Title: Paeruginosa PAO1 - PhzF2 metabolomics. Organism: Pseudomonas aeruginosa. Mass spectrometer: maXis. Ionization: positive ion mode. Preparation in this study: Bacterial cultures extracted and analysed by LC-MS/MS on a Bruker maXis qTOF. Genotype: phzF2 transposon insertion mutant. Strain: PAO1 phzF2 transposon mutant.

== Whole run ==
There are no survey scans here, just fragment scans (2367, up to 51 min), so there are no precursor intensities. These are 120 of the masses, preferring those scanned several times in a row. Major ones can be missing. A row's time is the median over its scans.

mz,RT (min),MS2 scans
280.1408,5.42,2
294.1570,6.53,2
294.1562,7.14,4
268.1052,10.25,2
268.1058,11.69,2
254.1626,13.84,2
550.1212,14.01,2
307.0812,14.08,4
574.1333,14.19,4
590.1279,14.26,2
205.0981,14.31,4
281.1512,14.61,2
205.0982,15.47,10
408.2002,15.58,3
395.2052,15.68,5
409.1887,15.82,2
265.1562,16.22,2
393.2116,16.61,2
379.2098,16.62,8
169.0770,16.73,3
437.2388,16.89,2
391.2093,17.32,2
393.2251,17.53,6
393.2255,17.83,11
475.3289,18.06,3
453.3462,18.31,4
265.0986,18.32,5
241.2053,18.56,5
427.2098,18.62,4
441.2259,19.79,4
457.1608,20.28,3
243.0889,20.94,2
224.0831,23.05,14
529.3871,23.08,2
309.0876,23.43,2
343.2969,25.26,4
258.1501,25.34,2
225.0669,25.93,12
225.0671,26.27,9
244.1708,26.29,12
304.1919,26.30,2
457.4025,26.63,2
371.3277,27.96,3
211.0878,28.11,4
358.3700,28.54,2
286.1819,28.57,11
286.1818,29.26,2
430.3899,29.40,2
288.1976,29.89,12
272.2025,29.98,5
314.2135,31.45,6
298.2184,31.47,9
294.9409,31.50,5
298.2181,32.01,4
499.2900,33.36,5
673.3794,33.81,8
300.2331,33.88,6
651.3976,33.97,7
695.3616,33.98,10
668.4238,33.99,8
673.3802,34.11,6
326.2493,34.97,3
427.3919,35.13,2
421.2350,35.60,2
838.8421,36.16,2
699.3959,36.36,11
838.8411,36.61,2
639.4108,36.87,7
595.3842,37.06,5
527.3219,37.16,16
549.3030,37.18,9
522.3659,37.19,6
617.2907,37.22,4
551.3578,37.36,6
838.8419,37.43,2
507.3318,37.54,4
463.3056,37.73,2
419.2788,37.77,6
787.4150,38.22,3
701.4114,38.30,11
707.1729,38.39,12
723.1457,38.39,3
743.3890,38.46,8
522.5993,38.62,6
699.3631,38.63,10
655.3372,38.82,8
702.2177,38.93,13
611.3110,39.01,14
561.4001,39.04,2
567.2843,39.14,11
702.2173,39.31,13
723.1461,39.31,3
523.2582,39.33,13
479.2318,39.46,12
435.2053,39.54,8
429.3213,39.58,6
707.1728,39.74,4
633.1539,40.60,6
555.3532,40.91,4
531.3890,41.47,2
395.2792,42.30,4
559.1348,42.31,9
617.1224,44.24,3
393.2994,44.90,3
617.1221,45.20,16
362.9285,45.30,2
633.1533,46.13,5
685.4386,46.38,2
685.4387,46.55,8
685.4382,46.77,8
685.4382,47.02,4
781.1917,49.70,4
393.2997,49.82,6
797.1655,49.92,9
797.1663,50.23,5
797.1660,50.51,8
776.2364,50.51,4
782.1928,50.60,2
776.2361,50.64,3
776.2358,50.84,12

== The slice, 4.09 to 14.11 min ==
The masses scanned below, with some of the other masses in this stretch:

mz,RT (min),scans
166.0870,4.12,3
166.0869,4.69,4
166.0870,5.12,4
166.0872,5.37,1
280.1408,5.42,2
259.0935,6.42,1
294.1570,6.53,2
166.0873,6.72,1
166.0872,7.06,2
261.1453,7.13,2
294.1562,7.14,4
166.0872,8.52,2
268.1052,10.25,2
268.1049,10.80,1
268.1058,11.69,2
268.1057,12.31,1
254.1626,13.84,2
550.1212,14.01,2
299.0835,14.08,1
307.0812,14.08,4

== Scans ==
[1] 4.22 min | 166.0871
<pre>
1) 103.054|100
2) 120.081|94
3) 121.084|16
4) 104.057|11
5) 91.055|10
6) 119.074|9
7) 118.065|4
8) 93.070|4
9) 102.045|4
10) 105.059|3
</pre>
[M+H]+ of C9H11NO2; best candidate, uncertain: Phenylalanine, NC(Cc1ccccc1)C(=O)O. Confidence 0.51.
Chance of each structure for C9H11NO2 [M+H]+:
- Phenylalanine, NC(Cc1ccccc1)C(=O)O 51%
- other 49%

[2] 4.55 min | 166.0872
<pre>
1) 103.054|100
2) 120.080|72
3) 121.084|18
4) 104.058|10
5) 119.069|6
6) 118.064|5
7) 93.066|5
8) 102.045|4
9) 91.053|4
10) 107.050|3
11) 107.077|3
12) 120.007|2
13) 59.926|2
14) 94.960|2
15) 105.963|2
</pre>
[M+H]+ of C9H11NO2; best candidate, uncertain: Phenylalanine, NC(Cc1ccccc1)C(=O)O. Confidence 0.50.
Chance of each structure for C9H11NO2 [M+H]+:
- Phenylalanine, NC(Cc1ccccc1)C(=O)O 50%
- other 50%

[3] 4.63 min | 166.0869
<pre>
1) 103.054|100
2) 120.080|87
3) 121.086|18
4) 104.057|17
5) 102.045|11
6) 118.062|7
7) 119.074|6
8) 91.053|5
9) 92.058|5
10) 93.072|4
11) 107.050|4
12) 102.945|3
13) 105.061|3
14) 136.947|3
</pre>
[M+H]+ of C9H11NO2; best candidate, uncertain: Phenylalanine, NC(Cc1ccccc1)C(=O)O. Confidence 0.51.
Chance of each structure for C9H11NO2 [M+H]+:
- Phenylalanine, NC(Cc1ccccc1)C(=O)O 51%
- other 49%

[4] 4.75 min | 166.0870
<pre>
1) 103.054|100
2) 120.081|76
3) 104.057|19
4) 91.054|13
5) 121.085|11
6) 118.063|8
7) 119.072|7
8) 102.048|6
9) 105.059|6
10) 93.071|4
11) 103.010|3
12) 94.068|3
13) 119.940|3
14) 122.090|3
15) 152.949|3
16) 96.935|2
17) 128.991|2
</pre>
[M+H]+ of C9H11NO2; best candidate, uncertain: Phenylalanine, NC(Cc1ccccc1)C(=O)O. Confidence 0.51.
Chance of each structure for C9H11NO2 [M+H]+:
- Phenylalanine, NC(Cc1ccccc1)C(=O)O 51%
- other 49%

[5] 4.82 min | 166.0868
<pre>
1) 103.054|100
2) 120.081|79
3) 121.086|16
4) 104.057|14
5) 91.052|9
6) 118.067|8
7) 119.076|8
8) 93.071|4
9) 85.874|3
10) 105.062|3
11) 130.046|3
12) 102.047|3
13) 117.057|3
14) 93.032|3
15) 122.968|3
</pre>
[M+H]+ of C9H11NO2; best candidate, uncertain: Phenylalanine, NC(Cc1ccccc1)C(=O)O. Confidence 0.51.
Chance of each structure for C9H11NO2 [M+H]+:
- Phenylalanine, NC(Cc1ccccc1)C(=O)O 51%
- other 49%

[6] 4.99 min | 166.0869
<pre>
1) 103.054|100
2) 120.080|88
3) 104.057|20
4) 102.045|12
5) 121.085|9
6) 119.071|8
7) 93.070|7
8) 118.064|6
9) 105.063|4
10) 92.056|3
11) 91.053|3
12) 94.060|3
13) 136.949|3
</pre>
[M+H]+ of C9H11NO2; best candidate, uncertain: Phenylalanine, NC(Cc1ccccc1)C(=O)O. Confidence 0.51.
Chance of each structure for C9H11NO2 [M+H]+:
- Phenylalanine, NC(Cc1ccccc1)C(=O)O 51%
- other 49%

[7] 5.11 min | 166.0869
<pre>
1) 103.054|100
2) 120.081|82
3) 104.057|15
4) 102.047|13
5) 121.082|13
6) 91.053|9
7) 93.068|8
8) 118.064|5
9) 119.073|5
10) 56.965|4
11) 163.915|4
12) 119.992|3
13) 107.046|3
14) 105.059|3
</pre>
[M+H]+ of C9H11NO2; best candidate, uncertain: Phenylalanine, NC(Cc1ccccc1)C(=O)O. Confidence 0.51.
Chance of each structure for C9H11NO2 [M+H]+:
- Phenylalanine, NC(Cc1ccccc1)C(=O)O 51%
- other 49%

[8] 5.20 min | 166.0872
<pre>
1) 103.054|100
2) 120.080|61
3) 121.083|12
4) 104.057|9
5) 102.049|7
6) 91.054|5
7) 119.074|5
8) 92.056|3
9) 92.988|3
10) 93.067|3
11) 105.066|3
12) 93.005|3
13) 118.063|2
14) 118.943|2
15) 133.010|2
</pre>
[M+H]+ of C9H11NO2; best candidate, uncertain: Phenylalanine, NC(Cc1ccccc1)C(=O)O. Confidence 0.51.
Chance of each structure for C9H11NO2 [M+H]+:
- Phenylalanine, NC(Cc1ccccc1)C(=O)O 51%
- other 49%

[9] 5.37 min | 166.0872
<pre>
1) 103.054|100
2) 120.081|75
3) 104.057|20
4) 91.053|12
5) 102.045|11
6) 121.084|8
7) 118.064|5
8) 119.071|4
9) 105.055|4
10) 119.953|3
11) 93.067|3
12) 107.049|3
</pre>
[M+H]+ of C9H11NO2; best candidate, uncertain: Phenylalanine, NC(Cc1ccccc1)C(=O)O. Confidence 0.51.
Chance of each structure for C9H11NO2 [M+H]+:
- Phenylalanine, NC(Cc1ccccc1)C(=O)O 51%
- other 49%

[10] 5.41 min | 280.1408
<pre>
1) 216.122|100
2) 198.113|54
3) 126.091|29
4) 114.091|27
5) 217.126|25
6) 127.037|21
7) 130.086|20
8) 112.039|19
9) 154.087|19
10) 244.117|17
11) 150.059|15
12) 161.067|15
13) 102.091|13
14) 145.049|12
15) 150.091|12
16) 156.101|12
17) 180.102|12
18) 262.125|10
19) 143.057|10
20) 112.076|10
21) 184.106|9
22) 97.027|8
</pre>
Likely formula C11H21NO7 ([M+H]+, ion C11H22NO7+). Confidence 0.95.
Chance of each structure for C11H21NO7 [M+H]+:
- CC(C)C(NCC(=O)C(O)C(O)C(O)CO)C(=O)O 22%
- N-(1-Deoxy-1-fructosyl)valine, CC(C)C(NCC1(O)OC(CO)C(O)C1O)C(=O)O 20%
- N-(1-deoxy-fructopyranos-1-yl)-valine betaine, CC(C)C(NCC1(O)OCC(O)C(O)C1O)C(=O)O 19%
- CC(C)C(NC(C=O)C(O)C(O)C(O)CO)C(=O)O 8%
- other 31%

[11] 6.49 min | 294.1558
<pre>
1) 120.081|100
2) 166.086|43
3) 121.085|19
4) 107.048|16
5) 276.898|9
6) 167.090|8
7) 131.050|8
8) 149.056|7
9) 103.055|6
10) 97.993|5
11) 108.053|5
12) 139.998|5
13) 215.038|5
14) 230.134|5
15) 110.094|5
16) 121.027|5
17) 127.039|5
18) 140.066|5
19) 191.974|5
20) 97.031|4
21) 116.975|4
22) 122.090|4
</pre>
Tentative formulas, best first: C12H24NO7+ 0.60. If right, neutral C12H20O7, [M+NH4]+.

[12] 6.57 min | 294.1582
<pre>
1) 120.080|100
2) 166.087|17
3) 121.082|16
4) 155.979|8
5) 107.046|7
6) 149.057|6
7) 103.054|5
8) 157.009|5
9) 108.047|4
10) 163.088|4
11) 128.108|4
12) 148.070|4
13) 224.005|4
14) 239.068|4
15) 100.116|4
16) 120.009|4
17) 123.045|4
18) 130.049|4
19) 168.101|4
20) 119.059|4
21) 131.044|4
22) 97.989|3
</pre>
Unassigned.

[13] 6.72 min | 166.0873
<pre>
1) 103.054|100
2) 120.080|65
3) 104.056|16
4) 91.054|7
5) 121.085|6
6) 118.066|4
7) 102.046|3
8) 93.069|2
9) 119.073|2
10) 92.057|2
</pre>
[M+H]+ of C9H11NO2; best candidate, uncertain: Phenylalanine, NC(Cc1ccccc1)C(=O)O. Confidence 0.51.
Chance of each structure for C9H11NO2 [M+H]+:
- Phenylalanine, NC(Cc1ccccc1)C(=O)O 51%
- other 49%

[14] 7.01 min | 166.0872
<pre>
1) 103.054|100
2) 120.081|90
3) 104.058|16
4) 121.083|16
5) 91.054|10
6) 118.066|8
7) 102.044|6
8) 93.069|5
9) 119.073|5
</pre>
[M+H]+ of C9H11NO2; best candidate, uncertain: Phenylalanine, NC(Cc1ccccc1)C(=O)O. Confidence 0.51.
Chance of each structure for C9H11NO2 [M+H]+:
- Phenylalanine, NC(Cc1ccccc1)C(=O)O 51%
- other 49%

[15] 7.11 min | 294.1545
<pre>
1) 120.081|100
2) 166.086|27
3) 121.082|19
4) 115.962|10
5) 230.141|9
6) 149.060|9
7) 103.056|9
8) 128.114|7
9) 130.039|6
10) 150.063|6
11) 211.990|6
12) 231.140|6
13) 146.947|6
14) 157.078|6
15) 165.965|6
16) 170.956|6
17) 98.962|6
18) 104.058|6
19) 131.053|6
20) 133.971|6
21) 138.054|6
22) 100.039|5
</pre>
Tentative formulas, best first: C16H24NO2S+ 0.21.

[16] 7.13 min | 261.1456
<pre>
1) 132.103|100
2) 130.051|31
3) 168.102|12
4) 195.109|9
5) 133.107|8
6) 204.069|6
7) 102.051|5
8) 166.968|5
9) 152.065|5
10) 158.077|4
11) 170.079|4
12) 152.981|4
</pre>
Mass differences fit C5H7NO3 to 132.103.

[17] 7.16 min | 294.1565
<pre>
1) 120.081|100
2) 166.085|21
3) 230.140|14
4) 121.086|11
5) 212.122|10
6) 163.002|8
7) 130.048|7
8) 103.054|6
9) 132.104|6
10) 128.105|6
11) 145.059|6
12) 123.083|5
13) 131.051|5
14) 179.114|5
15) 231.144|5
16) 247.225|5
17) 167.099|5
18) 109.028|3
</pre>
Tentative formulas, best first: C12H24NO7+ 0.48. Mass differences fit CH2O2 + H2O to 230.140.

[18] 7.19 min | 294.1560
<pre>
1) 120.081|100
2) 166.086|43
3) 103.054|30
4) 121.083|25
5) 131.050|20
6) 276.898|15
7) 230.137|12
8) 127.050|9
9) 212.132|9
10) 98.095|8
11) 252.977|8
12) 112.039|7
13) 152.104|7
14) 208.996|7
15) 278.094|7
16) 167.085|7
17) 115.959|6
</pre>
Tentative formulas, best first: C12H24NO7+ 0.62. Mass differences fit CH2O2 + H2O to 230.137.

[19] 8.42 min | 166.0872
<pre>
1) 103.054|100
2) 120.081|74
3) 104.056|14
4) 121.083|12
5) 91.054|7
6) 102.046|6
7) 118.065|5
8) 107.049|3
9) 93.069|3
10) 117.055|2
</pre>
[M+H]+ of C9H11NO2; best candidate, uncertain: Phenylalanine, NC(Cc1ccccc1)C(=O)O. Confidence 0.51.
Chance of each structure for C9H11NO2 [M+H]+:
- Phenylalanine, NC(Cc1ccccc1)C(=O)O 51%
- other 49%

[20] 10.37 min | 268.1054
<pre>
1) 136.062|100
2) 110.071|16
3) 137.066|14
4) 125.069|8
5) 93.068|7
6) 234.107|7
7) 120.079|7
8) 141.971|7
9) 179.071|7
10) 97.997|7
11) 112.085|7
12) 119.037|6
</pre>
[M+H]+ of C10H13N5O4; a weak lead is Adenosine, Nc1ncnc2c1ncn2C1OC(CO)C(O)C1O or something close to it. Confidence 0.69.
Chance of each structure for C10H13N5O4 [M+H]+:
- Adenosine, Nc1ncnc2c1ncn2C1OC(CO)C(O)C1O 36%
- other 64%

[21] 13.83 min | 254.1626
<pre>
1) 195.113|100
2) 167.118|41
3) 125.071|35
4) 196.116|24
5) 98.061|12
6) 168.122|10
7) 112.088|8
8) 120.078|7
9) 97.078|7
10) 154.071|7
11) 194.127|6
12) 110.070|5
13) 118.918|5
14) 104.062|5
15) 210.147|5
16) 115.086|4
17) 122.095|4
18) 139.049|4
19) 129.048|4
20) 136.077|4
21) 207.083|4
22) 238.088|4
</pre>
Likely formula C11H19N5O2 ([M+H]+, ion C11H20N5O2+). Confidence 0.94. Class: Carboxylic acids and derivatives.
Chance of each structure for C11H19N5O2 [M+H]+:
- Verpacamide A, NC(N)=NCCCC1NC(=O)C2CCCN2C1=O 54%
- other 46%

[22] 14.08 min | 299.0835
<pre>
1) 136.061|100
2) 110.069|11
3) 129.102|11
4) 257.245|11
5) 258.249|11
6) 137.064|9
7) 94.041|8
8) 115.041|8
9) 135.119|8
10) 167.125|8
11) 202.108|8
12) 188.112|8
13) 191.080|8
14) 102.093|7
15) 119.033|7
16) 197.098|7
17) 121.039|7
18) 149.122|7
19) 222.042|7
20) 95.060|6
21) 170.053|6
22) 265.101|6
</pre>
No annotation.

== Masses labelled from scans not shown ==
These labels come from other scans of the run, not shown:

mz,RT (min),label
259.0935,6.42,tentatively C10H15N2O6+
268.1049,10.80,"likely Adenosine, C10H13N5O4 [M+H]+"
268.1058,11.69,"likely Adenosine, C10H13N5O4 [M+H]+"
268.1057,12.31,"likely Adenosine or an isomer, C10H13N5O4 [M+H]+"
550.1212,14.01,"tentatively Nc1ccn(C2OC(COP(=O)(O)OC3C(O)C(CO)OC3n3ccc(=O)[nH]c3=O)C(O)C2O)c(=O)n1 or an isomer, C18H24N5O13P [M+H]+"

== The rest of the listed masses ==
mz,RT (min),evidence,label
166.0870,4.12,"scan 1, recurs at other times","tentatively Phenylalanine, C9H11NO2 [M+H]+ (perhaps background, or a peak's tail)"
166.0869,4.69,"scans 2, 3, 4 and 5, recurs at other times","tentatively Phenylalanine, C9H11NO2 [M+H]+ (perhaps background, or a peak's tail)"
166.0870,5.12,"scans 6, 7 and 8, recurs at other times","tentatively Phenylalanine, C9H11NO2 [M+H]+ (perhaps background, or a peak's tail)"
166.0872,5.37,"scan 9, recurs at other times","tentatively Phenylalanine, C9H11NO2 [M+H]+ (perhaps background, or a peak's tail)"
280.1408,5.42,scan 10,probably C11H21NO7 [M+H]+
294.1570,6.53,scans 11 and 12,unassigned
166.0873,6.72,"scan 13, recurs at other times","tentatively Phenylalanine, C9H11NO2 [M+H]+ (perhaps background, or a peak's tail)"
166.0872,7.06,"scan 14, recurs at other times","tentatively Phenylalanine, C9H11NO2 [M+H]+ (perhaps background, or a peak's tail)"
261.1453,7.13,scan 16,unassigned
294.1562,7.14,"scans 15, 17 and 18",unassigned
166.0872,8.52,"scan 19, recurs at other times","tentatively Phenylalanine, C9H11NO2 [M+H]+ (perhaps background, or a peak's tail)"
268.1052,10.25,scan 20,"tentatively Adenosine or an isomer, C10H13N5O4 [M+H]+"
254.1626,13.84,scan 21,probably C11H19N5O2 [M+H]+
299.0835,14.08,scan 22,unassigned
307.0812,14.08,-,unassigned